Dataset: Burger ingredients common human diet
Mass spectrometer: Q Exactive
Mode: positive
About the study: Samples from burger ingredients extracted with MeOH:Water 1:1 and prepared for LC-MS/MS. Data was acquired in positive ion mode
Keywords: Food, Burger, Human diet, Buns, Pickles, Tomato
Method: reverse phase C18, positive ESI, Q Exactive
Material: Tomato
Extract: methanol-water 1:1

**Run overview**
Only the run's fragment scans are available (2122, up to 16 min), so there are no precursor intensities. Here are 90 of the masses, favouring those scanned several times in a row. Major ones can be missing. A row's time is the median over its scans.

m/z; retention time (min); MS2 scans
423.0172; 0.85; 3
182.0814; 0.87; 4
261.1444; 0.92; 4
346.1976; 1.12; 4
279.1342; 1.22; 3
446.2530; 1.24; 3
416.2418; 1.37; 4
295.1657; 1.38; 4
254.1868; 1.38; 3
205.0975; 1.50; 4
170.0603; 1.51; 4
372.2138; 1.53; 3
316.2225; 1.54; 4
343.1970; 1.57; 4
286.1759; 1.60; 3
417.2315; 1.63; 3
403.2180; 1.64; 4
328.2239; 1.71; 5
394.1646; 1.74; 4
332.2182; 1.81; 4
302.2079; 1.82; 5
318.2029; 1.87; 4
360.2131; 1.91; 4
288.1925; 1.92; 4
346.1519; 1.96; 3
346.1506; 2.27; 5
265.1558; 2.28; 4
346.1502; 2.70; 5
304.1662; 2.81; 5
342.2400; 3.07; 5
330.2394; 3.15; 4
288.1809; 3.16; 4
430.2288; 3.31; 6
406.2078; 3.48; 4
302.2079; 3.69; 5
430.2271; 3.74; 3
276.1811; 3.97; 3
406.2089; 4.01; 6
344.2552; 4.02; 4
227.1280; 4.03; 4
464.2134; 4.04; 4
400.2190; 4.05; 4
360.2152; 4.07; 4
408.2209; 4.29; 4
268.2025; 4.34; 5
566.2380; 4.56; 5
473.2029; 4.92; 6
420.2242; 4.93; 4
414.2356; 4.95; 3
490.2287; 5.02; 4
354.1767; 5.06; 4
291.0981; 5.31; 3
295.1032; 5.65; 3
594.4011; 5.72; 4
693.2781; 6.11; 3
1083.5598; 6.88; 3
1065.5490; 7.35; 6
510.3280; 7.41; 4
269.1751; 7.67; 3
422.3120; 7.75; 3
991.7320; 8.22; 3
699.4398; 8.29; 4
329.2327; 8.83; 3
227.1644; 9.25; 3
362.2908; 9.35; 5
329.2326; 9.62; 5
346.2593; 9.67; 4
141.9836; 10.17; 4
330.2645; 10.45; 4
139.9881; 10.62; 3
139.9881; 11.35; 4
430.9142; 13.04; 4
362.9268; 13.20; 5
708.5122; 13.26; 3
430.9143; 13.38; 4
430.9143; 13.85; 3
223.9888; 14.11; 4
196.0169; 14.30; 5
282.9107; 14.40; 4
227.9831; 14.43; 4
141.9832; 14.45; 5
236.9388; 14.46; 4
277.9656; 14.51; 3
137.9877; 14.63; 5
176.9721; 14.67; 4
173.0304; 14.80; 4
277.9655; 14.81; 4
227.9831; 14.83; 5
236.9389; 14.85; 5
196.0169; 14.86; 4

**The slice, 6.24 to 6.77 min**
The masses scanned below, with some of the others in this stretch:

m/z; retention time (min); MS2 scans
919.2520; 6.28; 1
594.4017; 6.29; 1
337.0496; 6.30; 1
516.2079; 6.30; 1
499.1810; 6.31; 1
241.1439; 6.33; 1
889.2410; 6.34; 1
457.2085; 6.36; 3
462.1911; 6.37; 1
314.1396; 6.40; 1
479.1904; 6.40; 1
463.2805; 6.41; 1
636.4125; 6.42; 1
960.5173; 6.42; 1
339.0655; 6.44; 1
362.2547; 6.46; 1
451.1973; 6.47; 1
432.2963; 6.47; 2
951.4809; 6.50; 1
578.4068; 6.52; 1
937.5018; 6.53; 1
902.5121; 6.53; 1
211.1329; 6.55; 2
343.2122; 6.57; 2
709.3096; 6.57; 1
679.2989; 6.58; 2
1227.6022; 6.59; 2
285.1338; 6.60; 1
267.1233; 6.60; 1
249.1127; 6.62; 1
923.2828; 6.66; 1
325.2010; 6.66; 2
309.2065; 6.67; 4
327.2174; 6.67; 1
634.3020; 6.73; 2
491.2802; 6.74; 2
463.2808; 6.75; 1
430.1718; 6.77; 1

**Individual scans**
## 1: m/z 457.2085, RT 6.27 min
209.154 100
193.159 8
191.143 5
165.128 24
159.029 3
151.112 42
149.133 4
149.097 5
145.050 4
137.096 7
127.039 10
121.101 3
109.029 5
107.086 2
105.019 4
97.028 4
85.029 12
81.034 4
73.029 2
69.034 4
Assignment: Ion formula C22H33O10+; adduct and structure open.
Peaks:
m/z 85.029 C4H5O2+
m/z 109.029 C6H5O2+
m/z 127.039 C6H7O3+
m/z 137.096 C9H13O+
m/z 149.097 C10H13O+
m/z 151.112 C10H15O+
m/z 165.128 C11H17O+
m/z 191.143 C13H19O+
m/z 193.159 C13H21O+
m/z 209.154 C13H21O2+

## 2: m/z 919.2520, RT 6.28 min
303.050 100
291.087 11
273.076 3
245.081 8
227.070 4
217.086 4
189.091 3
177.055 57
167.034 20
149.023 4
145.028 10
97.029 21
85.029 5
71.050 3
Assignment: Ion formula C42H47O23+; adduct and structure open. Class: Flavonoids.
Peaks:
m/z 85.029 C4H5O2+
m/z 97.029 C5H5O2+
m/z 145.028 C9H5O2+
m/z 167.034 C8H7O4+
m/z 177.055 C10H9O3+
m/z 245.081 C14H13O4+
m/z 291.087 C15H15O6+
m/z 303.050 C15H11O7+

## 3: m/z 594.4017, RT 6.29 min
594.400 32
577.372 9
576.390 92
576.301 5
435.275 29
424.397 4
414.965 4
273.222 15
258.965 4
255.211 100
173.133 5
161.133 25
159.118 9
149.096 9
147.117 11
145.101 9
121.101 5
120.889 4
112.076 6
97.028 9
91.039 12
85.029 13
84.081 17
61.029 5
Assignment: C33H56NO8+; most likely C33H55NO8 as [M+H]+. No structure assigned.
Candidates for C33H55NO8 [M+H]+, with the chance of each:
0.12 CC1CNC2(OC3CC4C5CCC6CC(OC7OC(CO)C(O)C(O)C7O)CCC6(C)C5CCC4(C)C3C2C)C(O)C1 (in silico)
0.88 none of these
Peaks:
m/z 61.029 C2H5O2+
m/z 84.081 C5H10N+
m/z 85.029 C4H5O2+
m/z 91.039 C3H7O3+
m/z 97.028 C5H5O2+
m/z 112.076 C6H10NO+
m/z 121.101 C9H13+
m/z 145.101 C11H13+
m/z 147.117 C11H15+
m/z 149.096 C10H13O+
m/z 159.118 C12H15+
m/z 161.133 C12H17+
m/z 173.133 C13H17+
m/z 255.211 C19H27+
m/z 273.222 C19H29O+
m/z 435.275 C25H39O6+
m/z 576.390 C33H54NO7+ loss of H2O
m/z 594.400 precursor

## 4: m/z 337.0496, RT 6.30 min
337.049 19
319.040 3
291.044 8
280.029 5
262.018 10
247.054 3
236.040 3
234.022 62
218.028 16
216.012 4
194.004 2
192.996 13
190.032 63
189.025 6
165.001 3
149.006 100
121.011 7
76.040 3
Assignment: C14H13N2O6S+; most likely C14H12N2O6S as [M+H]+. No structure assigned. Class: Carboxylic acids and derivatives.
Peaks:
m/z 121.011 C7H5S+
m/z 149.006 C8H5OS+
m/z 190.032 C10H8NOS+
m/z 192.996 C9H5O3S+
m/z 216.012 C11H6NO2S+
m/z 218.028 C11H8NO2S+
m/z 234.022 C11H8NO3S+
m/z 262.018 C12H8NO4S+ loss of C2H5NO2
m/z 280.029 C12H10NO5S+ loss of C2H3NO
m/z 291.044 C13H11N2O4S+ loss of CH2O2
m/z 337.049 precursor

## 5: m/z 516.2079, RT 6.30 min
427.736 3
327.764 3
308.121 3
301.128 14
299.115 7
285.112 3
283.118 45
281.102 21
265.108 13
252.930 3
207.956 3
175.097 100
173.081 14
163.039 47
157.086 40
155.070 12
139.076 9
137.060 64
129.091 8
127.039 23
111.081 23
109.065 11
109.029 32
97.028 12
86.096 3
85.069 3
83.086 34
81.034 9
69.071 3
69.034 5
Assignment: C23H34NO12+; most likely C23H30O12 as [M+NH4]+. No structure assigned.
Peaks:
m/z 69.034 C4H5O+
m/z 81.034 C5H5O+
m/z 83.086 C6H11+
m/z 97.028 C5H5O2+
m/z 109.029 C6H5O2+
m/z 109.065 C7H9O+
m/z 111.081 C7H11O+
m/z 127.039 C6H7O3+
m/z 129.091 C7H13O2+
m/z 137.060 C8H9O2+
m/z 139.076 C8H11O2+
m/z 155.070 C8H11O3+
m/z 157.086 C8H13O3+
m/z 163.039 C9H7O3+
m/z 173.081 C8H13O4+
m/z 175.097 C8H15O4+
m/z 265.108 C14H17O5+
m/z 281.102 C14H17O6+
m/z 283.118 C14H19O6+
m/z 301.128 C14H21O7+

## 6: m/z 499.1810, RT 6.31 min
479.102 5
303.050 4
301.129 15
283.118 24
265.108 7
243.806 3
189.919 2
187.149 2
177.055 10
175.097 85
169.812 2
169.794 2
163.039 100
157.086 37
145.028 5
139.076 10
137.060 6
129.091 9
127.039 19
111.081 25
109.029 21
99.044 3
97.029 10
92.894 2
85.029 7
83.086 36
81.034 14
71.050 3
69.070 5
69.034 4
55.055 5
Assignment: Elutes with scan 5, and together they fit one molecule, C23H30O12, as [M+NH4]+ there and [M+H]+ here. The ion is then C23H31O12+.
Peaks:
m/z 55.055 C4H7+
m/z 69.070 C5H9+
m/z 81.034 C5H5O+
m/z 83.086 C6H11+
m/z 85.029 C4H5O2+
m/z 97.029 C5H5O2+
m/z 109.029 C6H5O2+
m/z 111.081 C7H11O+
m/z 127.039 C6H7O3+
m/z 129.091 C7H13O2+
m/z 137.060 C8H9O2+
m/z 139.076 C8H11O2+
m/z 145.028 C9H5O2+
m/z 157.086 C8H13O3+
m/z 163.039 C9H7O3+
m/z 175.097 C8H15O4+
m/z 177.055 C10H9O3+
m/z 265.108 C14H17O5+
m/z 283.118 C14H19O6+
m/z 301.129 C14H21O7+

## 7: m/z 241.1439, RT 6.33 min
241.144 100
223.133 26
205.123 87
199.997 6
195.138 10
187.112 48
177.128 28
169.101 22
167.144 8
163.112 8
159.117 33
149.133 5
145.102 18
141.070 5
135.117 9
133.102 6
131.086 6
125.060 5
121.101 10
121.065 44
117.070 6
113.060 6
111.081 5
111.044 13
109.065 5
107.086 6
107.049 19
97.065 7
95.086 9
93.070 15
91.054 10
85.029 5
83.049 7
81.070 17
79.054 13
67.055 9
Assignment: C13H21O4+; most likely C13H20O4 as [M+H]+. No structure assigned.
Peaks:
m/z 67.055 C5H7+
m/z 79.054 C6H7+
m/z 81.070 C6H9+
m/z 83.049 C5H7O+
m/z 85.029 C4H5O2+
m/z 91.054 C7H7+
m/z 93.070 C7H9+
m/z 95.086 C7H11+
m/z 97.065 C6H9O+
m/z 107.049 C7H7O+
m/z 107.086 C8H11+
m/z 109.065 C7H9O+
m/z 111.044 C6H7O2+
m/z 111.081 C7H11O+
m/z 113.060 C6H9O2+
m/z 117.070 C9H9+
m/z 121.065 C8H9O+
m/z 121.101 C9H13+
m/z 125.060 C7H9O2+
m/z 131.086 C10H11+
m/z 133.102 C10H13+
m/z 135.117 C10H15+
m/z 141.070 C11H9+
m/z 145.102 C11H13+
m/z 149.133 C11H17+ loss of C2H4O4
m/z 159.117 C12H15+
m/z 163.112 C11H15O+ loss of C2H6O3
m/z 167.144 C11H19O+ loss of C2H2O3
m/z 169.101 C13H13+
m/z 177.128 C12H17O+ loss of CH2O2 + H2O
m/z 187.112 C13H15O+ loss of 3 H2O
m/z 195.138 C12H19O2+ loss of CH2O2
m/z 205.123 C13H17O2+ loss of 2 H2O
m/z 223.133 C13H19O3+ loss of H2O
m/z 241.144 precursor

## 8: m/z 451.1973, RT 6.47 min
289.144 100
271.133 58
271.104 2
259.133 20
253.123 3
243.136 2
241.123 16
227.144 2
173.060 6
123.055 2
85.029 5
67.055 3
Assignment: C23H31O9+; most likely C23H30O9 as [M+H]+. No structure assigned.
Peaks:
m/z 85.029 C4H5O2+
m/z 173.060 C11H9O2+
m/z 241.123 C16H17O2+
m/z 259.133 C16H19O3+
m/z 271.133 C17H19O3+
m/z 289.144 C17H21O4+

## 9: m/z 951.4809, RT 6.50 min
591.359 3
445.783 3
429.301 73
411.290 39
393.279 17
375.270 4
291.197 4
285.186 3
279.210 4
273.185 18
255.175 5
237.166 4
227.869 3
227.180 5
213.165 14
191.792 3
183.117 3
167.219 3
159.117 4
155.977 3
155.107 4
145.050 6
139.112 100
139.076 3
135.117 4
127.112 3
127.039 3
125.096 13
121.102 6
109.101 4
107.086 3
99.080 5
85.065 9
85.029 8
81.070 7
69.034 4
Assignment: By mass alone: 145.050 C6H9O4+, 139.112 C9H15O+, 125.096 C8H13O+, 121.102 C9H13+, 85.065 C5H9O+, 85.029 C4H5O2+, 81.070 C6H9+.

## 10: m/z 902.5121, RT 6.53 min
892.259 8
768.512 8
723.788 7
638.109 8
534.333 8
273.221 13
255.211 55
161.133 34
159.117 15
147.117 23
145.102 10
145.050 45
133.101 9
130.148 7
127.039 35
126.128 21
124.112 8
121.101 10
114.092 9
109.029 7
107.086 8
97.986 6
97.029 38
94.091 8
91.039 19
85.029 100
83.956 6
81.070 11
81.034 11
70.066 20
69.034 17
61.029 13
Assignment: C45H76NO17+; most likely C45H75NO17 as [M+H]+. No structure assigned.
Candidates for C45H75NO17 [M+H]+, with the chance of each:
0.21 CC1CCC2(NC1)OC1CC3C4CCC5CC(OC6OC(CO)C(OC7OC(CO)C(O)C(O)C7OC7OC(CO)C(O)C(O)C7O)C(O)C6O)CCC5(C)C4CCC3(C)C1C2C
0.05 CC1CCC2(NC1)OC1CC3C4CCC5CC(OC6OC(CO)C(O)C(OC7OC(CO)C(O)C(O)C7O)C6OC6OC(CO)C(O)C(O)C6O)CCC5(C)C4CCC3(C)C1C2C (in silico)
0.03 CC1CCC2(NC1)OC1CC3C4CCC5(C)CCC(OC6OC(CO)C(OC7OC(CO)C(O)C(O)C7OC7OC(CO)C(O)C(O)C7O)C(O)C6O)CC5C4CCC3(C)C1C2C
0.71 none of these
Peaks:
m/z 61.029 C2H5O2+
m/z 69.034 C4H5O+
m/z 70.066 C4H8N+
m/z 81.034 C5H5O+
m/z 81.070 C6H9+
m/z 85.029 C4H5O2+
m/z 91.039 C3H7O3+
m/z 97.029 C5H5O2+
m/z 107.086 C8H11+
m/z 109.029 C6H5O2+
m/z 114.092 C6H12NO+
m/z 121.101 C9H13+
m/z 124.112 C8H14N+
m/z 126.128 C8H16N+
m/z 127.039 C6H7O3+
m/z 133.101 C10H13+
m/z 145.050 C6H9O4+
m/z 145.102 C11H13+
m/z 147.117 C11H15+
m/z 159.117 C12H15+
m/z 161.133 C12H17+
m/z 255.211 C19H27+
m/z 273.221 C19H29O+

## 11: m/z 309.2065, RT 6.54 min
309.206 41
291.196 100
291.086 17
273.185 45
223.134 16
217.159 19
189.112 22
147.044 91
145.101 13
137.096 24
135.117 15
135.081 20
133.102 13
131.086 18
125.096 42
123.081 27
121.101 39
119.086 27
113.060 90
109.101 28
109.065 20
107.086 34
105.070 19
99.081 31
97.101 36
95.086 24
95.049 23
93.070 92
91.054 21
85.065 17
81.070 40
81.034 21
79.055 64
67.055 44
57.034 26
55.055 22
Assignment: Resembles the [M+H-H2O]+ spectrum of FA 18:3;O2 (m/z 293.2111); the precursor differs by +O. 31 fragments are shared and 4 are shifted. That gives C18H29O4+. Reads as an extra oxygen (hydroxylated or oxidized form). The link is tentative.
Peaks:
m/z 55.055 C4H7+
m/z 57.034 C3H5O+
m/z 67.055 C5H7+
m/z 79.055 C6H7+
m/z 81.034 C5H5O+
m/z 81.070 C6H9+
m/z 85.065 C5H9O+
m/z 91.054 C7H7+
m/z 93.070 C7H9+
m/z 95.049 C6H7O+
m/z 95.086 C7H11+
m/z 97.101 C7H13+
m/z 99.081 C6H11O+
m/z 105.070 C8H9+
m/z 107.086 C8H11+
m/z 109.065 C7H9O+
m/z 109.101 C8H13+
m/z 113.060 C6H9O2+
m/z 119.086 C9H11+
m/z 121.101 C9H13+
m/z 123.081 C8H11O+
m/z 125.096 C8H13O+
m/z 131.086 C10H11+
m/z 133.102 C10H13+
m/z 135.081 C9H11O+
m/z 135.117 C10H15+
m/z 137.096 C9H13O+
m/z 145.101 C11H13+
m/z 291.196 C18H27O3+ loss of H2O
m/z 309.206 precursor

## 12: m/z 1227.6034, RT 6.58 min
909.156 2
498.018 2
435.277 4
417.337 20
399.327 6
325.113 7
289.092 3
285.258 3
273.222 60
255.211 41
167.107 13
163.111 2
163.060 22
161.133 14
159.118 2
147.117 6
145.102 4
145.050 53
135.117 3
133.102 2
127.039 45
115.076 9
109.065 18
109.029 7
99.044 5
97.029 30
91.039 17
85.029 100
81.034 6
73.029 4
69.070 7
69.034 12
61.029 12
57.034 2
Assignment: Ion formula C57H95O28+; adduct and structure open.
Peaks:
m/z 61.029 C2H5O2+
m/z 69.034 C4H5O+
m/z 69.070 C5H9+
m/z 73.029 C3H5O2+
m/z 81.034 C5H5O+
m/z 85.029 C4H5O2+
m/z 91.039 C3H7O3+
m/z 97.029 C5H5O2+
m/z 99.044 C5H7O2+
m/z 109.029 C6H5O2+
m/z 109.065 C7H9O+
m/z 115.076 C6H11O2+
m/z 127.039 C6H7O3+
m/z 145.050 C6H9O4+
m/z 147.117 C11H15+
m/z 161.133 C12H17+
m/z 163.060 C6H11O5+
m/z 167.107 C10H15O2+
m/z 255.211 C19H27+
m/z 273.222 C19H29O+
m/z 325.113 C12H21O10+
m/z 399.327 C27H43O2+
m/z 417.337 C27H45O3+

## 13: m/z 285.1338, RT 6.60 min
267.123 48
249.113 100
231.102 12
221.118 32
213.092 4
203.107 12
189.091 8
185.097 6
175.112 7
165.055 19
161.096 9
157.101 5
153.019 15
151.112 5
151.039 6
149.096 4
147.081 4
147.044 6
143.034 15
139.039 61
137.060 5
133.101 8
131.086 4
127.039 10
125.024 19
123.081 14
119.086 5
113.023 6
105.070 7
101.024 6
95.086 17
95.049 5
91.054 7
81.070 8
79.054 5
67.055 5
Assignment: Ion formula C14H21O6+; adduct and structure open.
Peaks:
m/z 67.055 C5H7+
m/z 79.054 C6H7+
m/z 81.070 C6H9+
m/z 91.054 C7H7+
m/z 95.049 C6H7O+
m/z 95.086 C7H11+
m/z 101.024 C4H5O3+
m/z 105.070 C8H9+
m/z 113.023 C5H5O3+
m/z 119.086 C9H11+
m/z 123.081 C8H11O+
m/z 125.024 C6H5O3+
m/z 127.039 C6H7O3+
m/z 131.086 C10H11+
m/z 133.101 C10H13+
m/z 137.060 C8H9O2+
m/z 139.039 C7H7O3+
m/z 143.034 C6H7O4+
m/z 147.044 C9H7O2+
m/z 147.081 C10H11O+
m/z 149.096 C10H13O+
m/z 151.039 C8H7O3+
m/z 151.112 C10H15O+
m/z 153.019 C7H5O4+
m/z 157.101 C12H13+
m/z 161.096 C11H13O+
m/z 165.055 C9H9O3+
m/z 175.112 C12H15O+
m/z 185.097 C13H13O+
m/z 189.091 C12H13O2+
m/z 203.107 C13H15O2+
m/z 213.092 C14H13O2+
m/z 221.118 C13H17O3+ loss of CH2O2 + H2O
m/z 231.102 C14H15O3+ loss of 3 H2O
m/z 249.113 C14H17O4+ loss of 2 H2O
m/z 267.123 C14H19O5+ loss of H2O

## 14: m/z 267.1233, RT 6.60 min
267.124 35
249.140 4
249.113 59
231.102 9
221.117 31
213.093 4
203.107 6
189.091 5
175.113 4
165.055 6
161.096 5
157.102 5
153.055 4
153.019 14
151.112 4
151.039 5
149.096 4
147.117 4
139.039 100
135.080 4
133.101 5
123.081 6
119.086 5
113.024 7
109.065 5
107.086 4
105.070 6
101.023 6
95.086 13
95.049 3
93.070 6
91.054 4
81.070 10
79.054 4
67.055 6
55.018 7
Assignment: Ion formula C14H19O5+; adduct and structure open.
Peaks:
m/z 55.018 C3H3O+
m/z 67.055 C5H7+
m/z 81.070 C6H9+
m/z 93.070 C7H9+
m/z 95.086 C7H11+
m/z 101.023 C4H5O3+
m/z 105.070 C8H9+
m/z 109.065 C7H9O+
m/z 113.024 C5H5O3+
m/z 119.086 C9H11+
m/z 123.081 C8H11O+
m/z 133.101 C10H13+
m/z 139.039 C7H7O3+
m/z 147.117 C11H15+
m/z 151.039 C8H7O3+
m/z 151.112 C10H15O+
m/z 153.019 C7H5O4+
m/z 157.102 C12H13+
m/z 161.096 C11H13O+
m/z 165.055 C9H9O3+
m/z 189.091 C12H13O2+ loss of C2H6O3
m/z 203.107 C13H15O2+ loss of CH2O2 + H2O
m/z 221.117 C13H17O3+ loss of CH2O2
m/z 231.102 C14H15O3+ loss of 2 H2O
m/z 249.113 C14H17O4+ loss of H2O
m/z 267.124 precursor

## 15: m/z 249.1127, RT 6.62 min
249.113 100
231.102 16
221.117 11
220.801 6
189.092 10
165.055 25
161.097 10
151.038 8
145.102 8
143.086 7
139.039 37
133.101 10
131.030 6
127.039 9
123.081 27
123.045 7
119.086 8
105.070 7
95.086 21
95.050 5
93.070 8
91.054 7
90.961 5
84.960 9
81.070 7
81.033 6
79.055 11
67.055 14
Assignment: Ion formula C14H17O4+; adduct and structure open.
Peaks:
m/z 67.055 C5H7+
m/z 79.055 C6H7+
m/z 81.033 C5H5O+
m/z 81.070 C6H9+
m/z 91.054 C7H7+
m/z 93.070 C7H9+
m/z 95.050 C6H7O+
m/z 95.086 C7H11+
m/z 105.070 C8H9+
m/z 119.086 C9H11+
m/z 123.045 C7H7O2+
m/z 123.081 C8H11O+
m/z 127.039 C6H7O3+
m/z 133.101 C10H13+
m/z 139.039 C7H7O3+
m/z 143.086 C11H11+
m/z 145.102 C11H13+
m/z 161.097 C11H13O+ loss of C3H4O3
m/z 165.055 C9H9O3+ loss of C5H8O
m/z 189.092 C12H13O2+ loss of C2H4O2
m/z 221.117 C13H17O3+ loss of CO
m/z 231.102 C14H15O3+ loss of H2O
m/z 249.113 precursor

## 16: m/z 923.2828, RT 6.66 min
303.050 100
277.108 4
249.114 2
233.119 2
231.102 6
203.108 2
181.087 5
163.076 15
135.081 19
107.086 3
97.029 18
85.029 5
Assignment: Tentative composition C42H51O23+.
Peaks:
m/z 85.029 C4H5O2+
m/z 97.029 C5H5O2+
m/z 135.081 C9H11O+
m/z 163.076 C10H11O2+
m/z 181.087 C10H13O3+
m/z 231.102 C14H15O3+
m/z 303.050 C15H11O7+

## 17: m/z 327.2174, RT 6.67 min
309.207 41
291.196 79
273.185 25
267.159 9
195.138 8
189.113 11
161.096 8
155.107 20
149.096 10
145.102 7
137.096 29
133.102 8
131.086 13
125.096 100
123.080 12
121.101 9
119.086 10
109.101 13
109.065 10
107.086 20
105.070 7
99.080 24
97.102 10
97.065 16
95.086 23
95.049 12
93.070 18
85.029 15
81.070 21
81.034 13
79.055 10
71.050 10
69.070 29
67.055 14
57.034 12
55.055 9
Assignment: Ion formula C18H31O5+; adduct and structure open.
Peaks:
m/z 55.055 C4H7+
m/z 57.034 C3H5O+
m/z 67.055 C5H7+
m/z 69.070 C5H9+
m/z 71.050 C4H7O+
m/z 79.055 C6H7+
m/z 81.034 C5H5O+
m/z 81.070 C6H9+
m/z 85.029 C4H5O2+
m/z 93.070 C7H9+
m/z 95.049 C6H7O+
m/z 95.086 C7H11+
m/z 97.065 C6H9O+
m/z 97.102 C7H13+
m/z 99.080 C6H11O+
m/z 105.070 C8H9+
m/z 107.086 C8H11+
m/z 109.065 C7H9O+
m/z 109.101 C8H13+
m/z 119.086 C9H11+
m/z 121.101 C9H13+
m/z 123.080 C8H11O+
m/z 125.096 C8H13O+
m/z 131.086 C10H11+
m/z 133.102 C10H13+
m/z 137.096 C9H13O+
m/z 145.102 C11H13+
m/z 149.096 C10H13O+
m/z 155.107 C9H15O2+
m/z 161.096 C11H13O+
m/z 189.113 C9H17O4+
m/z 195.138 C12H19O2+
m/z 267.159 C15H23O4+ loss of C3H8O
m/z 273.185 C18H25O2+ loss of 3 H2O
m/z 291.196 C18H27O3+ loss of 2 H2O
m/z 309.207 C18H29O4+ loss of H2O

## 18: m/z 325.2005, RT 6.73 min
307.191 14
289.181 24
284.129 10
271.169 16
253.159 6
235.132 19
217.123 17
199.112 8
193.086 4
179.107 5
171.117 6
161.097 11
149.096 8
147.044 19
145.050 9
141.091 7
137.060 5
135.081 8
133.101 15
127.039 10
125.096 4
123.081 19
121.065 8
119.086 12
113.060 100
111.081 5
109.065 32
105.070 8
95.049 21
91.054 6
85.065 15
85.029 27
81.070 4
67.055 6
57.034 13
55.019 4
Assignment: Ion formula C18H29O5+; adduct and structure open.
Peaks:
m/z 55.019 C3H3O+
m/z 57.034 C3H5O+
m/z 67.055 C5H7+
m/z 81.070 C6H9+
m/z 85.029 C4H5O2+
m/z 85.065 C5H9O+
m/z 91.054 C7H7+
m/z 95.049 C6H7O+
m/z 105.070 C8H9+
m/z 109.065 C7H9O+
m/z 111.081 C7H11O+
m/z 113.060 C6H9O2+
m/z 119.086 C9H11+
m/z 121.065 C8H9O+
m/z 123.081 C8H11O+
m/z 125.096 C8H13O+
m/z 127.039 C6H7O3+
m/z 133.101 C10H13+
m/z 135.081 C9H11O+
m/z 137.060 C8H9O2+
m/z 141.091 C8H13O2+
m/z 145.050 C6H9O4+
m/z 147.044 C9H7O2+
m/z 149.096 C10H13O+
m/z 161.097 C11H13O+
m/z 171.117 C13H15+
m/z 179.107 C11H15O2+
m/z 193.086 C11H13O3+
m/z 253.159 C18H21O+
m/z 271.169 C18H23O2+ loss of 3 H2O
m/z 289.181 C18H25O3+ loss of 2 H2O
m/z 307.191 C18H27O4+ loss of H2O

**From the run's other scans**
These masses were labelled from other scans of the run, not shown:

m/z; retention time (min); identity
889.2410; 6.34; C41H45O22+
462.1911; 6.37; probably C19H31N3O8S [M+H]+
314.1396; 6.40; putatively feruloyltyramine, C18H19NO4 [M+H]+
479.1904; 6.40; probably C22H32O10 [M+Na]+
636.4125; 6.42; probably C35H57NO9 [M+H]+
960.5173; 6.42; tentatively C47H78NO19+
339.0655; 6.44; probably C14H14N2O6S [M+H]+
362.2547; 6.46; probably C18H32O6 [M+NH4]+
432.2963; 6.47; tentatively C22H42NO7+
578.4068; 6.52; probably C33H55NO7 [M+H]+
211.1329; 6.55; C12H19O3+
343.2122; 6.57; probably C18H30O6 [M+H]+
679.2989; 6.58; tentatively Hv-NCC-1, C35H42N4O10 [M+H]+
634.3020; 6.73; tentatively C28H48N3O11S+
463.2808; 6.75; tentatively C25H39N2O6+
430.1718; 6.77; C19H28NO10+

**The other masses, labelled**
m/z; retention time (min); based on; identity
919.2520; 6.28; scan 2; C42H47O23+
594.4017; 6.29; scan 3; probably C33H55NO8 [M+H]+
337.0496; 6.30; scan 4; probably C14H12N2O6S [M+H]+
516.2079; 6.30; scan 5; probably C23H30O12 [M+NH4]+
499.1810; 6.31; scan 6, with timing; probably [M+H]+ of the molecule that gives 516.2079 (C23H30O12)
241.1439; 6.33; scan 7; probably C13H20O4 [M+H]+
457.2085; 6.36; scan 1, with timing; probably [M+H]+ of the molecule that gives 479.1904 (C22H32O10)
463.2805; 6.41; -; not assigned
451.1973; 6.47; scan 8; probably C23H30O9 [M+H]+
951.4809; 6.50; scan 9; not assigned
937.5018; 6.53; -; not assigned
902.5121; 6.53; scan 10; probably C45H75NO17 [M+H]+
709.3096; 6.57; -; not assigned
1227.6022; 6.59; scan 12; C57H95O28+
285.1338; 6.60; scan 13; C14H21O6+
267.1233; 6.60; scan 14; C14H19O5+
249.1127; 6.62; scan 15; C14H17O4+
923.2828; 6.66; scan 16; tentatively C42H51O23+
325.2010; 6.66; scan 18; C18H29O5+
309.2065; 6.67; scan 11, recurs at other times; C18H29O4+ (perhaps background, or a peak's tail)
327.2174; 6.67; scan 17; C18H31O5+
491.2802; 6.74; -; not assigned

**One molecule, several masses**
- At 6.30 min, 2 masses probably come from one molecule, C23H30O12: 516.2079 [M+NH4]+ and 499.1810 [M+H]+.
- At 6.40 min, 2 masses probably come from one molecule, C22H32O10: 479.1904 [M+Na]+ and 457.2085 [M+H]+.